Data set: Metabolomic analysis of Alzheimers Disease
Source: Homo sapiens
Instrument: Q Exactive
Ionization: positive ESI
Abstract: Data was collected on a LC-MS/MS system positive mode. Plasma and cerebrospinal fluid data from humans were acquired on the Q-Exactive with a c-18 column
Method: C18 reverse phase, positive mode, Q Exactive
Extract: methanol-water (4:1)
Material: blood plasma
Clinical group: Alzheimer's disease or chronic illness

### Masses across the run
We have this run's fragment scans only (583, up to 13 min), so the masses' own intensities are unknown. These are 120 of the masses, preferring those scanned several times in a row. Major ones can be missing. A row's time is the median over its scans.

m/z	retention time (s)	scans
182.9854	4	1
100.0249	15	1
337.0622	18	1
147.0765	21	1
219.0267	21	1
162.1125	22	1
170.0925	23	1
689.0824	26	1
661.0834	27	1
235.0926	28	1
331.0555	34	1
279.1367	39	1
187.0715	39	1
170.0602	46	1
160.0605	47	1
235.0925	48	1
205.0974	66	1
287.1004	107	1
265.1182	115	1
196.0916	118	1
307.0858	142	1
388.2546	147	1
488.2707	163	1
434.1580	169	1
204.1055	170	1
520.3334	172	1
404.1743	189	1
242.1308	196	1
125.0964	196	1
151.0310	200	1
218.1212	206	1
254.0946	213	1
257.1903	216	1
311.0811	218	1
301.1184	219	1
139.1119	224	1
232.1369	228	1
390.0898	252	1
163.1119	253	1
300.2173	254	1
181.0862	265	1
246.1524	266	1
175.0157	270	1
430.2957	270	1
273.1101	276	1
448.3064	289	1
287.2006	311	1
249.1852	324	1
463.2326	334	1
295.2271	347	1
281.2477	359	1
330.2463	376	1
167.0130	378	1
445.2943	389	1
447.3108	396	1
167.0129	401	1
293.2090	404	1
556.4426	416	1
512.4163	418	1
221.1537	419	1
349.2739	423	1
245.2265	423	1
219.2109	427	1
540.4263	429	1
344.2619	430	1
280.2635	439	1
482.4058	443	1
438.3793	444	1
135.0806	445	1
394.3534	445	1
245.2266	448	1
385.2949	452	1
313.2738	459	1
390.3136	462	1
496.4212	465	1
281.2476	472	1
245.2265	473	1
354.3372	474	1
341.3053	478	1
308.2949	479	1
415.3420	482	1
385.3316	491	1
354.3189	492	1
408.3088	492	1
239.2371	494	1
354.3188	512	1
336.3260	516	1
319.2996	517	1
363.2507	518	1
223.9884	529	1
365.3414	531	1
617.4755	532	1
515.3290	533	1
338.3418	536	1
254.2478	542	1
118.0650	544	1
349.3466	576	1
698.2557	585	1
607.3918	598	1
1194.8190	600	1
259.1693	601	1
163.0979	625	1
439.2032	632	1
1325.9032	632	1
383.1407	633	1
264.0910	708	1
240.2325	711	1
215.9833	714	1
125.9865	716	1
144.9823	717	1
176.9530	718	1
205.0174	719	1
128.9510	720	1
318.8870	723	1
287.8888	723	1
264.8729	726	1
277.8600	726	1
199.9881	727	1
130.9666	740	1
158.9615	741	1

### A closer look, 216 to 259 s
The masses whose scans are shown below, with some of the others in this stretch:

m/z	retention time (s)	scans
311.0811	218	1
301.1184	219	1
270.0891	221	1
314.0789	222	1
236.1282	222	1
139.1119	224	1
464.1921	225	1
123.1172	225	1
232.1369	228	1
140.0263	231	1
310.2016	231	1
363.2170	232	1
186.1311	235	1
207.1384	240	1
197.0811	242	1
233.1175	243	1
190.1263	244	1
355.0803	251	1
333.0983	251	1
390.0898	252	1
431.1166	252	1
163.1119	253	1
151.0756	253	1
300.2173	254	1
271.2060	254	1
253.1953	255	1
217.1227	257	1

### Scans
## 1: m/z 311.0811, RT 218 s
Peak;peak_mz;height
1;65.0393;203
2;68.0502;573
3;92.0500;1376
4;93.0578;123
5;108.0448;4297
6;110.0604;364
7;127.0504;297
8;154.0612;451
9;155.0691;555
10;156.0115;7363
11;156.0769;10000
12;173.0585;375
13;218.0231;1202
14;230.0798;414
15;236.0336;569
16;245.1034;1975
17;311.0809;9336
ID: Neutral formula C12H14N4O4S ([M+H]+); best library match Sulfadimethoxine, SMILES COc1cc(NS(=O)(=O)c2ccc(N)cc2)nc(OC)n1. The isomer Sulfadoxine (COc1ncnc(NS(=O)(=O)c2ccc(N)cc2)c1OC) fits about as well.
Fragment ions:
311.0809: C12H15N4O4S+ (precursor)
245.1034: C12H13N4O2+
218.0231: C6H8N3O4S+
156.0769: C6H10N3O2+
156.0115: C6H6NO2S+
154.0612: C6H8N3O2+
127.0504: C5H7N2O2+
110.0604: C6H8NO+
108.0448: C6H6NO+
92.0500: C6H6N+
65.0393: C5H5+

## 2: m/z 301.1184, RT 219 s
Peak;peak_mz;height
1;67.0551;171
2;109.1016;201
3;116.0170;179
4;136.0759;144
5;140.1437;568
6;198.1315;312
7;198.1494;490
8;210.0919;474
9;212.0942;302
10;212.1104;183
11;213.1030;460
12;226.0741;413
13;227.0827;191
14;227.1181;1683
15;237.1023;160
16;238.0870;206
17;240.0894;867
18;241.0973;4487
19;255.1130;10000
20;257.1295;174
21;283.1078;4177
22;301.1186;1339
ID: Ion C16H17N2O4+, likely [M+H]+ of C16H16N2O4; structure open.
Candidates for C16H16N2O4 [M+H]+, with the chance of each:
C=CC1=C(C)C(=CC2=C(C)C(=CCC(=O)O)C(=O)N2)NC1=O (in silico), p=5%
C=CC1=C(C)C(=O)NC1=CC1=C(C)C(=CCC(=O)O)C(=O)N1 (in silico), p=5%
something else, p=90%
Fragment ions:
301.1186: C16H17N2O4+ (precursor)
283.1078: C16H15N2O3+
255.1130: C15H15N2O2+
241.0973: C14H13N2O2+
227.1181: C14H15N2O+
213.1030: C13H13N2O+
210.0919: C14H12NO+

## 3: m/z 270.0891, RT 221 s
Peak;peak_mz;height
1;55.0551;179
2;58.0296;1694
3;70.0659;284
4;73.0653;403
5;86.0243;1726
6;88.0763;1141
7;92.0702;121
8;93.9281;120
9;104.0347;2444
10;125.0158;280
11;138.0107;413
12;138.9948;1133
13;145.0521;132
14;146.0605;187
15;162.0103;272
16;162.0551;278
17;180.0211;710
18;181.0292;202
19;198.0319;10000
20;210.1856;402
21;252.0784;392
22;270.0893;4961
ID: Ion formula probably C13H17ClNO3+.
Fragment ions:
270.0893: C13H17ClNO3+ (precursor)
198.0319: C9H9ClNO2+
180.0211: C9H7ClNO+
138.9948: C7H4ClO+
138.0107: C7H5ClN+
104.0347: C3H6NO3+
88.0763: C4H10NO+
86.0243: C3H4NO2+
73.0653: C4H9O+
58.0296: C2H4NO+

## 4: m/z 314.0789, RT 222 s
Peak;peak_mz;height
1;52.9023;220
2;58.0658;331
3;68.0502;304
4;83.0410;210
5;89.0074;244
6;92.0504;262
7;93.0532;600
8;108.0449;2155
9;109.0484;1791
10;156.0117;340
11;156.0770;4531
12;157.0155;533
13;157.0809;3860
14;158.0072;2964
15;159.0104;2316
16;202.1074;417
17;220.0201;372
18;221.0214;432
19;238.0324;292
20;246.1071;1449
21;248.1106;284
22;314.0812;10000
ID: Small ions: 156.0770 C6H10N3O2+, 108.0449 C6H6NO+, 68.0502 C4H6N+, 58.0658 C3H8N+.

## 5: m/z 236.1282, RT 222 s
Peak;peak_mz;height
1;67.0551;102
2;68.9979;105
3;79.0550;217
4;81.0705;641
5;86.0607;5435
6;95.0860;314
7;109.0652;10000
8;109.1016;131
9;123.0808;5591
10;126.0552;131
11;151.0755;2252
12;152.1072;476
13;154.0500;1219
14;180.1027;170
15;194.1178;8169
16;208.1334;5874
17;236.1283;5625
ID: Ion formula C13H18NO3+; adduct and structure open.
Candidates, with the chance of each:
4-(7,9-dioxo-8-azaspiro[4.5]decan-8-yl)butanoic acid, O=C(O)CCCN1C(=O)CC2(CCCC2)CC1=O as [M+H-H2O]+, p=37%
O=C(O)CC1(CC(=O)N2CCCC2=O)CCCC1 as [M+H-H2O]+ (in silico), p=7%
O=C(O)CCCNC(=O)CC1(CC(=O)O)CCCC1 as [M+H-2H2O]+, p=6%
something else, p=50%
Fragment ions:
236.1283: C13H18NO3+ (precursor)
208.1334: C12H18NO2+
194.1178: C11H16NO2+
154.0500: C7H8NO3+
152.1072: C9H14NO+
151.0755: C9H11O2+
123.0808: C8H11O+
109.0652: C7H9O+
86.0607: C4H8NO+
81.0705: C6H9+

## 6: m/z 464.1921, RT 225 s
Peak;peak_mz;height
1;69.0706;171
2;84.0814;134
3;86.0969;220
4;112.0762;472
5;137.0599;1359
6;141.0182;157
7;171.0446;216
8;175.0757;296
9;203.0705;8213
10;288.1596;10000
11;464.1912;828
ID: Ion C23H30NO9+, likely [M+H]+ of C23H29NO9; structure open.
Candidates for C23H29NO9 [M+H]+, with the chance of each:
COc1cc(C=CC=CC(=O)N2CCCCC2)ccc1OC1OC(C(=O)O)C(O)C(O)C1O (in silico), p=21%
COc1ccc(C=CC=CC(=O)N2CCCCC2)cc1OC1OC(C(=O)O)C(O)C(O)C1O (in silico), p=3%
something else, p=76%
Fragment ions:
464.1912: C23H30NO9+ (precursor)
288.1596: C17H22NO3+
203.0705: C12H11O3+
137.0599: C8H9O2+
112.0762: C6H10NO+

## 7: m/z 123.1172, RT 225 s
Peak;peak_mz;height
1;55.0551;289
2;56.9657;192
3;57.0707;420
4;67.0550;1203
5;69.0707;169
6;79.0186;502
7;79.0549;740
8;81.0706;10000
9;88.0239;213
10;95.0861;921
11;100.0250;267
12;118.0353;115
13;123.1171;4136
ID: Ion formula C9H15+; adduct and structure open.
Fragment ions:
123.1171: C9H15+ (precursor)
95.0861: C7H11+
81.0706: C6H9+
79.0549: C6H7+
67.0550: C5H7+
57.0707: C4H9+

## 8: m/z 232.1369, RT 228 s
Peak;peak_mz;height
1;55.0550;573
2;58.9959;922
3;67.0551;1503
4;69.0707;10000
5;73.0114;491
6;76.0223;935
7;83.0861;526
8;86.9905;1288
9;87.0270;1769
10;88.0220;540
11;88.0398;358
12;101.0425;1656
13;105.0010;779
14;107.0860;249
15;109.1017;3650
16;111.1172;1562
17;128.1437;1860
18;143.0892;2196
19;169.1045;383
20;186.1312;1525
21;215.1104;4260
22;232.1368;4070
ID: Ion C11H22NO2S+, likely [M+H]+ of C11H21NO2S; structure open.
Candidates for C11H21NO2S [M+H]+, with the chance of each:
2-heptan-3-yl-1,3-thiazolidine-4-carboxylic acid, CCCCC(CC)C1NC(C(=O)O)CS1, p=29%
2-heptyl-1,3-thiazolidine-4-carboxylic acid, CCCCCCCC1NC(C(=O)O)CS1, p=18%
CCCCCC(C)C1NC(C(=O)O)CS1 (in silico), p=3%
something else, p=50%
Fragment ions:
232.1368: C11H22NO2S+ (precursor)
215.1104: C11H19O2S+
186.1312: C10H20NS+
143.0892: C8H15S+
128.1437: C8H18N+
111.1172: C8H15+
109.1017: C8H13+
105.0010: C3H5O2S+
101.0425: C5H9S+
88.0220: C3H6NS+
87.0270: C4H7S+
86.9905: C3H3OS+
83.0861: C6H11+
76.0223: C2H6NS+
73.0114: C3H5S+
69.0707: C5H9+
67.0551: C5H7+
58.9959: C2H3S+
55.0550: C4H7+

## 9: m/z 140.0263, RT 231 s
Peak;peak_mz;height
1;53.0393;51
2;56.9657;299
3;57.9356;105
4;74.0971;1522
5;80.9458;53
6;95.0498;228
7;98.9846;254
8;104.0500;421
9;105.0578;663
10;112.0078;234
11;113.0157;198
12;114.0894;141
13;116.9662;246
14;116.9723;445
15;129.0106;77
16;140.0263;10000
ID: Mass differences fit HCN to 113.0157, HCl to 104.0500. Small ions: 104.0500 C7H6N+.

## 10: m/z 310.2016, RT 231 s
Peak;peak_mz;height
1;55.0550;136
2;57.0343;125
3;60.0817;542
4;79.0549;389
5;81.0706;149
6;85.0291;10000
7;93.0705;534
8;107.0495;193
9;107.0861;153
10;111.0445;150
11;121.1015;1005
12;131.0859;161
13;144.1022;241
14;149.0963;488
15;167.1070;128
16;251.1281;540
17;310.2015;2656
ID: CAR 10:3, C17H27NO4, [M+H]+; acylcarnitine by its class-specific fragments.
Fragment ions:
310.2015: C17H28NO4+ (precursor)
251.1281: C14H19O4+
149.0963: C10H13O+
121.1015: C9H13+
93.0705: C7H9+
85.0291: C4H5O2+
60.0817: C3H10N+

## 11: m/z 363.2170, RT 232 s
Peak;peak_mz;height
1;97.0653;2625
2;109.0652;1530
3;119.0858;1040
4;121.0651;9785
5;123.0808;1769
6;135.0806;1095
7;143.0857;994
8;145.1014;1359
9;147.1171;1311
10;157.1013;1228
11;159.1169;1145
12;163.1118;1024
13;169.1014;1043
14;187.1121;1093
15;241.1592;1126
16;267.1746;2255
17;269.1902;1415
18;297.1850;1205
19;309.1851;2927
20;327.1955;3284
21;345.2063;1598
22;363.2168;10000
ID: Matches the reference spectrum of Hydrocortisone. Formula C21H30O5, ion [M+H]+, structure CC12CCC(=O)C=C1CCC1C2C(O)CC2(C)C1CCC2(O)C(=O)CO.
Fragment ions:
363.2168: C21H31O5+ (precursor)
269.1902: C19H25O+
267.1746: C19H23O+
241.1592: C17H21O+
187.1121: C13H15O+
169.1014: C13H13+
163.1118: C11H15O+
159.1169: C12H15+
157.1013: C12H13+
147.1171: C11H15+
145.1014: C11H13+
143.0857: C11H11+
135.0806: C9H11O+
123.0808: C8H11O+
121.0651: C8H9O+
119.0858: C9H11+
109.0652: C7H9O+
97.0653: C6H9O+

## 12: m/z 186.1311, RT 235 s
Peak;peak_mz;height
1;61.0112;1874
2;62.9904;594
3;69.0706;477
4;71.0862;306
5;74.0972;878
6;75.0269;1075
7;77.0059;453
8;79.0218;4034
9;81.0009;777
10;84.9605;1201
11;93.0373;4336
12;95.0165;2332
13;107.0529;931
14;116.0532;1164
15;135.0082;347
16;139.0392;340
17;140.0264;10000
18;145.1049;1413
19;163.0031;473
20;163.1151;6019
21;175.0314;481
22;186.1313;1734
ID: Ion formula probably C10H20NS+. Possibly formed in the source. Much of the strong signal is not assigned to this ion.

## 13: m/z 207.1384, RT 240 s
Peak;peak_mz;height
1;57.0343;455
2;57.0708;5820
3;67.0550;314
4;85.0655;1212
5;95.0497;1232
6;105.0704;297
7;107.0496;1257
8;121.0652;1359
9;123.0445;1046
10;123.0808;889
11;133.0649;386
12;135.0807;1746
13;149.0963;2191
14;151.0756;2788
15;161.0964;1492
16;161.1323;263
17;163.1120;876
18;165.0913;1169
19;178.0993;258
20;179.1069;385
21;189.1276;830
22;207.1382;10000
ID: Ion C13H19O2+, likely [M+H]+ of C13H18O2; structure open.
Fragment ions:
207.1382: C13H19O2+ (precursor)
189.1276: C13H17O+
179.1069: C11H15O2+
165.0913: C10H13O2+
163.1120: C11H15O+
161.1323: C12H17+
161.0964: C11H13O+
151.0756: C9H11O2+
149.0963: C10H13O+
135.0807: C9H11O+
133.0649: C9H9O+
123.0808: C8H11O+
123.0445: C7H7O2+
121.0652: C8H9O+
107.0496: C7H7O+
105.0704: C8H9+
95.0497: C6H7O+
85.0655: C5H9O+
67.0550: C5H7+
57.0708: C4H9+
57.0343: C3H5O+

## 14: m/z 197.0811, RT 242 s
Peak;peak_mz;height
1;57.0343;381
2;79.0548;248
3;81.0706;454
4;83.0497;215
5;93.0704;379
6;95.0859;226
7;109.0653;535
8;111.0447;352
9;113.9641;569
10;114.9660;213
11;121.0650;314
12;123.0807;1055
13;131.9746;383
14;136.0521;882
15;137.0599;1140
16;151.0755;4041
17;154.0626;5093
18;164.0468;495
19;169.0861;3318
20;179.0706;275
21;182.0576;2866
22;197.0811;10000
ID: Ion C10H13O4+, likely [M+H]+ of C10H12O4; structure open.
Candidates for C10H12O4 [M+H]+, with the chance of each:
2,6-dimethoxy-3,5-dimethylcyclohexa-2,5-diene-1,4-dione, COC1=C(C)C(=O)C(C)=C(OC)C1=O, p=7%
Aurantiogliocladin, COC1=C(OC)C(=O)C(C)=C(C)C1=O, p=5%
4,5-dimethoxy-3,6-dimethylcyclohexa-3,5-diene-1,2-dione, COC1=C(C)C(=O)C(=O)C(C)=C1OC, p=4%
something else, p=84%
Fragment ions:
197.0811: C10H13O4+ (precursor)
182.0576: C9H10O4+•
179.0706: C10H11O3+
169.0861: C9H13O3+
154.0626: C8H10O3+•
151.0755: C9H11O2+
137.0599: C8H9O2+
136.0521: C8H8O2+•
123.0807: C8H11O+
121.0650: C8H9O+
111.0447: C6H7O2+
109.0653: C7H9O+
95.0859: C7H11+
93.0704: C7H9+
83.0497: C5H7O+
81.0706: C6H9+
79.0548: C6H7+
57.0343: C3H5O+

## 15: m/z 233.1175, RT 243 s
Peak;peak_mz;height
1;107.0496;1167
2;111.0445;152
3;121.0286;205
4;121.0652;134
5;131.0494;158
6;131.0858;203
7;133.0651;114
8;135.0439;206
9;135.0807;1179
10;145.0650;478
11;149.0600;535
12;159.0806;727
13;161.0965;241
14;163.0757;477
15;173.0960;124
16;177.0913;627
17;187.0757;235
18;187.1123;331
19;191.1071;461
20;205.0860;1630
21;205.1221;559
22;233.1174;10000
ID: Ion formula C14H17O3+; adduct and structure open.
Fragment ions:
233.1174: C14H17O3+ (precursor)
205.0860: C12H13O3+
191.1071: C12H15O2+
187.1123: C13H15O+
187.0757: C12H11O2+
177.0913: C11H13O2+
173.0960: C12H13O+
163.0757: C10H11O2+
161.0965: C11H13O+
159.0806: C11H11O+
149.0600: C9H9O2+
145.0650: C10H9O+
135.0807: C9H11O+
135.0439: C8H7O2+
133.0651: C9H9O+
131.0858: C10H11+
131.0494: C9H7O+
121.0652: C8H9O+
121.0286: C7H5O2+
111.0445: C6H7O2+
107.0496: C7H7O+

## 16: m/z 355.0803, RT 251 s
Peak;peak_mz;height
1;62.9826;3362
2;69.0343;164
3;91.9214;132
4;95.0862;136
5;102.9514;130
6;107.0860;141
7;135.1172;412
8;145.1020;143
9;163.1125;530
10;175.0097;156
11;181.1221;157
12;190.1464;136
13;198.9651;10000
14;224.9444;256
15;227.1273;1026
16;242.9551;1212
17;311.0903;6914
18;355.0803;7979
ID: Mass differences fit CO2 to 311.0903.

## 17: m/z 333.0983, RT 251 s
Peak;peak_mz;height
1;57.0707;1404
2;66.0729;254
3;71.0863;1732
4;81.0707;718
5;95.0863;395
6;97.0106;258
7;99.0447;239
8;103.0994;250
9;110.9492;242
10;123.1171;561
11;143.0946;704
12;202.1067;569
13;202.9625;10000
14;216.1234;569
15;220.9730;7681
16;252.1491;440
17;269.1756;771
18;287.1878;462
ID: Tentative formulas, best first: C18H21O2S2+ 0.20. Small ions: 123.1171 C9H15+.

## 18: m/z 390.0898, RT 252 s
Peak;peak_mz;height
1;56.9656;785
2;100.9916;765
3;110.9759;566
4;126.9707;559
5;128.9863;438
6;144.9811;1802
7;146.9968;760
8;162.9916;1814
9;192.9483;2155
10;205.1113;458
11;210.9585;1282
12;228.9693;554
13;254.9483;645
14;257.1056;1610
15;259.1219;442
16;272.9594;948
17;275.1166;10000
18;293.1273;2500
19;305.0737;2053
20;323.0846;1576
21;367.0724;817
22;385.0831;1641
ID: Likely metal adduct ion.

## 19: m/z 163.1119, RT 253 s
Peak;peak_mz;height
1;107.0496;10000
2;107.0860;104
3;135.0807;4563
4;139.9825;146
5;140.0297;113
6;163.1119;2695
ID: Ion formula C11H15O+; adduct and structure open.
Candidates for C11H16O2 [M+H-H2O]+, with the chance of each:
1-(4-ethoxyphenyl)propan-1-ol, CCOc1ccc(C(O)CC)cc1, p=14%
something else, p=86%
Fragment ions:
163.1119: C11H15O+ (precursor)
135.0807: C9H11O+
107.0496: C7H7O+

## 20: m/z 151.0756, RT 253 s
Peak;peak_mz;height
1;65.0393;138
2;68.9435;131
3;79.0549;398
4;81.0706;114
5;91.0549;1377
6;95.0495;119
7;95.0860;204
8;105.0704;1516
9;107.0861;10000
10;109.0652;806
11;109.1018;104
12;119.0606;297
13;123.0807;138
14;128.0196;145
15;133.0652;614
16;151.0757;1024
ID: Ion C9H11O2+, likely [M+H]+ of C9H10O2; structure open. Likely class: Benzene and substituted derivatives.
Candidates for C9H10O2 [M+H]+, with the chance of each:
3,4-Dimethylbenzoic acid, Cc1ccc(C(=O)O)cc1C, p=23%
Hydrocinnamic acid, O=C(O)CCc1ccccc1, p=9%
3,5-dimethylbenzoic acid, Cc1cc(C)cc(C(=O)O)c1, p=8%
2,3-dimethylbenzoic acid, Cc1cccc(C(=O)O)c1C, p=7%
2,4-dimethylbenzoic acid, Cc1ccc(C(=O)O)c(C)c1, p=5%
something else, p=48%
Fragment ions:
151.0757: C9H11O2+ (precursor)
133.0652: C9H9O+
109.0652: C7H9O+
107.0861: C8H11+
105.0704: C8H9+
91.0549: C7H7+

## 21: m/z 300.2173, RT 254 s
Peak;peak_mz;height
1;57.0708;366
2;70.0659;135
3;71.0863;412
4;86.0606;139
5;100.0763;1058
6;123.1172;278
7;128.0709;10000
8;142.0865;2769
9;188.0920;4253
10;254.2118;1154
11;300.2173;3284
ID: Ion C16H30NO4+, likely [M+H]+ of C16H29NO4; structure open. Likely class: Carboxylic acids and derivatives.
Candidates for C16H29NO4 [M+H]+, with the chance of each:
4-(2-ethylhexoxy)-4-oxo-2-pyrrolidin-1-ylbutanoic acid, CCCCC(CC)COC(=O)CC(C(=O)O)N1CCCC1, p=22%
CCCCC(CC)COC(=O)CCN1CCCC1C(=O)O (in silico), p=8%
something else, p=70%
Fragment ions:
300.2173: C16H30NO4+ (precursor)
254.2118: C15H28NO2+
188.0920: C8H14NO4+
142.0865: C7H12NO2+
128.0709: C6H10NO2+
100.0763: C5H10NO+
71.0863: C5H11+

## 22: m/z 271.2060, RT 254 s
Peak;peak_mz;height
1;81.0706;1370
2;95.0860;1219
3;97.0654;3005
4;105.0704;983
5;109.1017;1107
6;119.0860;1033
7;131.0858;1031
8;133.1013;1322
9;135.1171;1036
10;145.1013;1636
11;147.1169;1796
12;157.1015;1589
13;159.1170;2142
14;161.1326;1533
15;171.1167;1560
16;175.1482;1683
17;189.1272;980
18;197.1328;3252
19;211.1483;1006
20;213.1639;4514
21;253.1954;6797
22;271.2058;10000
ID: Ion formula C19H27O+; adduct and structure open.
Fragment ions:
271.2058: C19H27O+ (precursor)
253.1954: C19H25+
213.1639: C16H21+
211.1483: C16H19+
197.1328: C15H17+
189.1272: C13H17O+
175.1482: C13H19+
171.1167: C13H15+
161.1326: C12H17+
159.1170: C12H15+
157.1015: C12H13+
147.1169: C11H15+
145.1013: C11H13+
135.1171: C10H15+
133.1013: C10H13+
131.0858: C10H11+
119.0860: C9H11+
109.1017: C8H13+
105.0704: C8H9+
97.0654: C6H9O+
95.0860: C7H11+
81.0706: C6H9+

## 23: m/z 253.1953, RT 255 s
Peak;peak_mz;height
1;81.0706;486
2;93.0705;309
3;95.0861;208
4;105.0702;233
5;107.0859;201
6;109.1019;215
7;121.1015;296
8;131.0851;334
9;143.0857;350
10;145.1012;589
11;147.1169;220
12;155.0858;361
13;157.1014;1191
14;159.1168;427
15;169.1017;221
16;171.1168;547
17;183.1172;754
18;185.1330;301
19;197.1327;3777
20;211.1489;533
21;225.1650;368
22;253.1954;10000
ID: Ion formula C19H25+; adduct and structure open.
Fragment ions:
253.1954: C19H25+ (precursor)
225.1650: C17H21+
211.1489: C16H19+
197.1327: C15H17+
185.1330: C14H17+
183.1172: C14H15+
171.1168: C13H15+
169.1017: C13H13+
159.1168: C12H15+
157.1014: C12H13+
155.0858: C12H11+
147.1169: C11H15+
145.1012: C11H13+
143.0857: C11H11+
131.0851: C10H11+
121.1015: C9H13+
109.1019: C8H13+
107.0859: C8H11+
105.0702: C8H9+
95.0861: C7H11+
93.0705: C7H9+
81.0706: C6H9+

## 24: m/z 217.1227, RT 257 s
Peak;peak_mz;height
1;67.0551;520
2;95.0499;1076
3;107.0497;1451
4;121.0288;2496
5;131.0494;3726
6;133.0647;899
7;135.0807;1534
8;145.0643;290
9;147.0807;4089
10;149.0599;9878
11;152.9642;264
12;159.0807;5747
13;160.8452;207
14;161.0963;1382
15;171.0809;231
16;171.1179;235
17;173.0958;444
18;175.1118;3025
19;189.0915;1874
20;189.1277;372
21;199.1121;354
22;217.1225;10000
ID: Ion formula C14H17O2+; adduct and structure open.
Fragment ions:
217.1225: C14H17O2+ (precursor)
189.0915: C12H13O2+
175.1118: C12H15O+
173.0958: C12H13O+
161.0963: C11H13O+
159.0807: C11H11O+
149.0599: C9H9O2+
147.0807: C10H11O+
135.0807: C9H11O+
133.0647: C9H9O+
131.0494: C9H7O+
121.0288: C7H5O2+
107.0497: C7H7O+
95.0499: C6H7O+
67.0551: C5H7+

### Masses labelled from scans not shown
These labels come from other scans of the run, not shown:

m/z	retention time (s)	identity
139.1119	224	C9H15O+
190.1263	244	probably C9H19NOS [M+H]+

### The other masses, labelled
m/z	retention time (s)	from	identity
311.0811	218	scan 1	putatively Sulfadimethoxine or an isomer, C12H14N4O4S [M+H]+, often an added standard
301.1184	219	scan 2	probably C16H16N2O4 [M+H]+
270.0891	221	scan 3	tentatively C13H17ClNO3+
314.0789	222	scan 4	unknown
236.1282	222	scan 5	C13H18NO3+
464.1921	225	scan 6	probably C23H29NO9 [M+H]+
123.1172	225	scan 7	C9H15+
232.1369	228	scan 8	probably C11H21NO2S [M+H]+
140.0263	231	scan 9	unknown
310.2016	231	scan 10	CAR 10:3, C17H27NO4 [M+H]+
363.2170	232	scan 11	putatively Hydrocortisone, C21H30O5 [M+H]+
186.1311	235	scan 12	tentatively C10H20NS+ (the spectrum may be mixed)
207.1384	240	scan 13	probably C13H18O2 [M+H]+
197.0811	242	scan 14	probably C10H12O4 [M+H]+
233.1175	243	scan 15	C14H17O3+
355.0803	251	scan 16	unknown
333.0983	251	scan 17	unknown
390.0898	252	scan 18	probably a metal adduct ion
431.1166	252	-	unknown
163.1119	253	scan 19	C11H15O+
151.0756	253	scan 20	probably C9H10O2 [M+H]+
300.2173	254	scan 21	probably C16H29NO4 [M+H]+
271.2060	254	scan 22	C19H27O+
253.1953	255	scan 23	C19H25+
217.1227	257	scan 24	C14H17O2+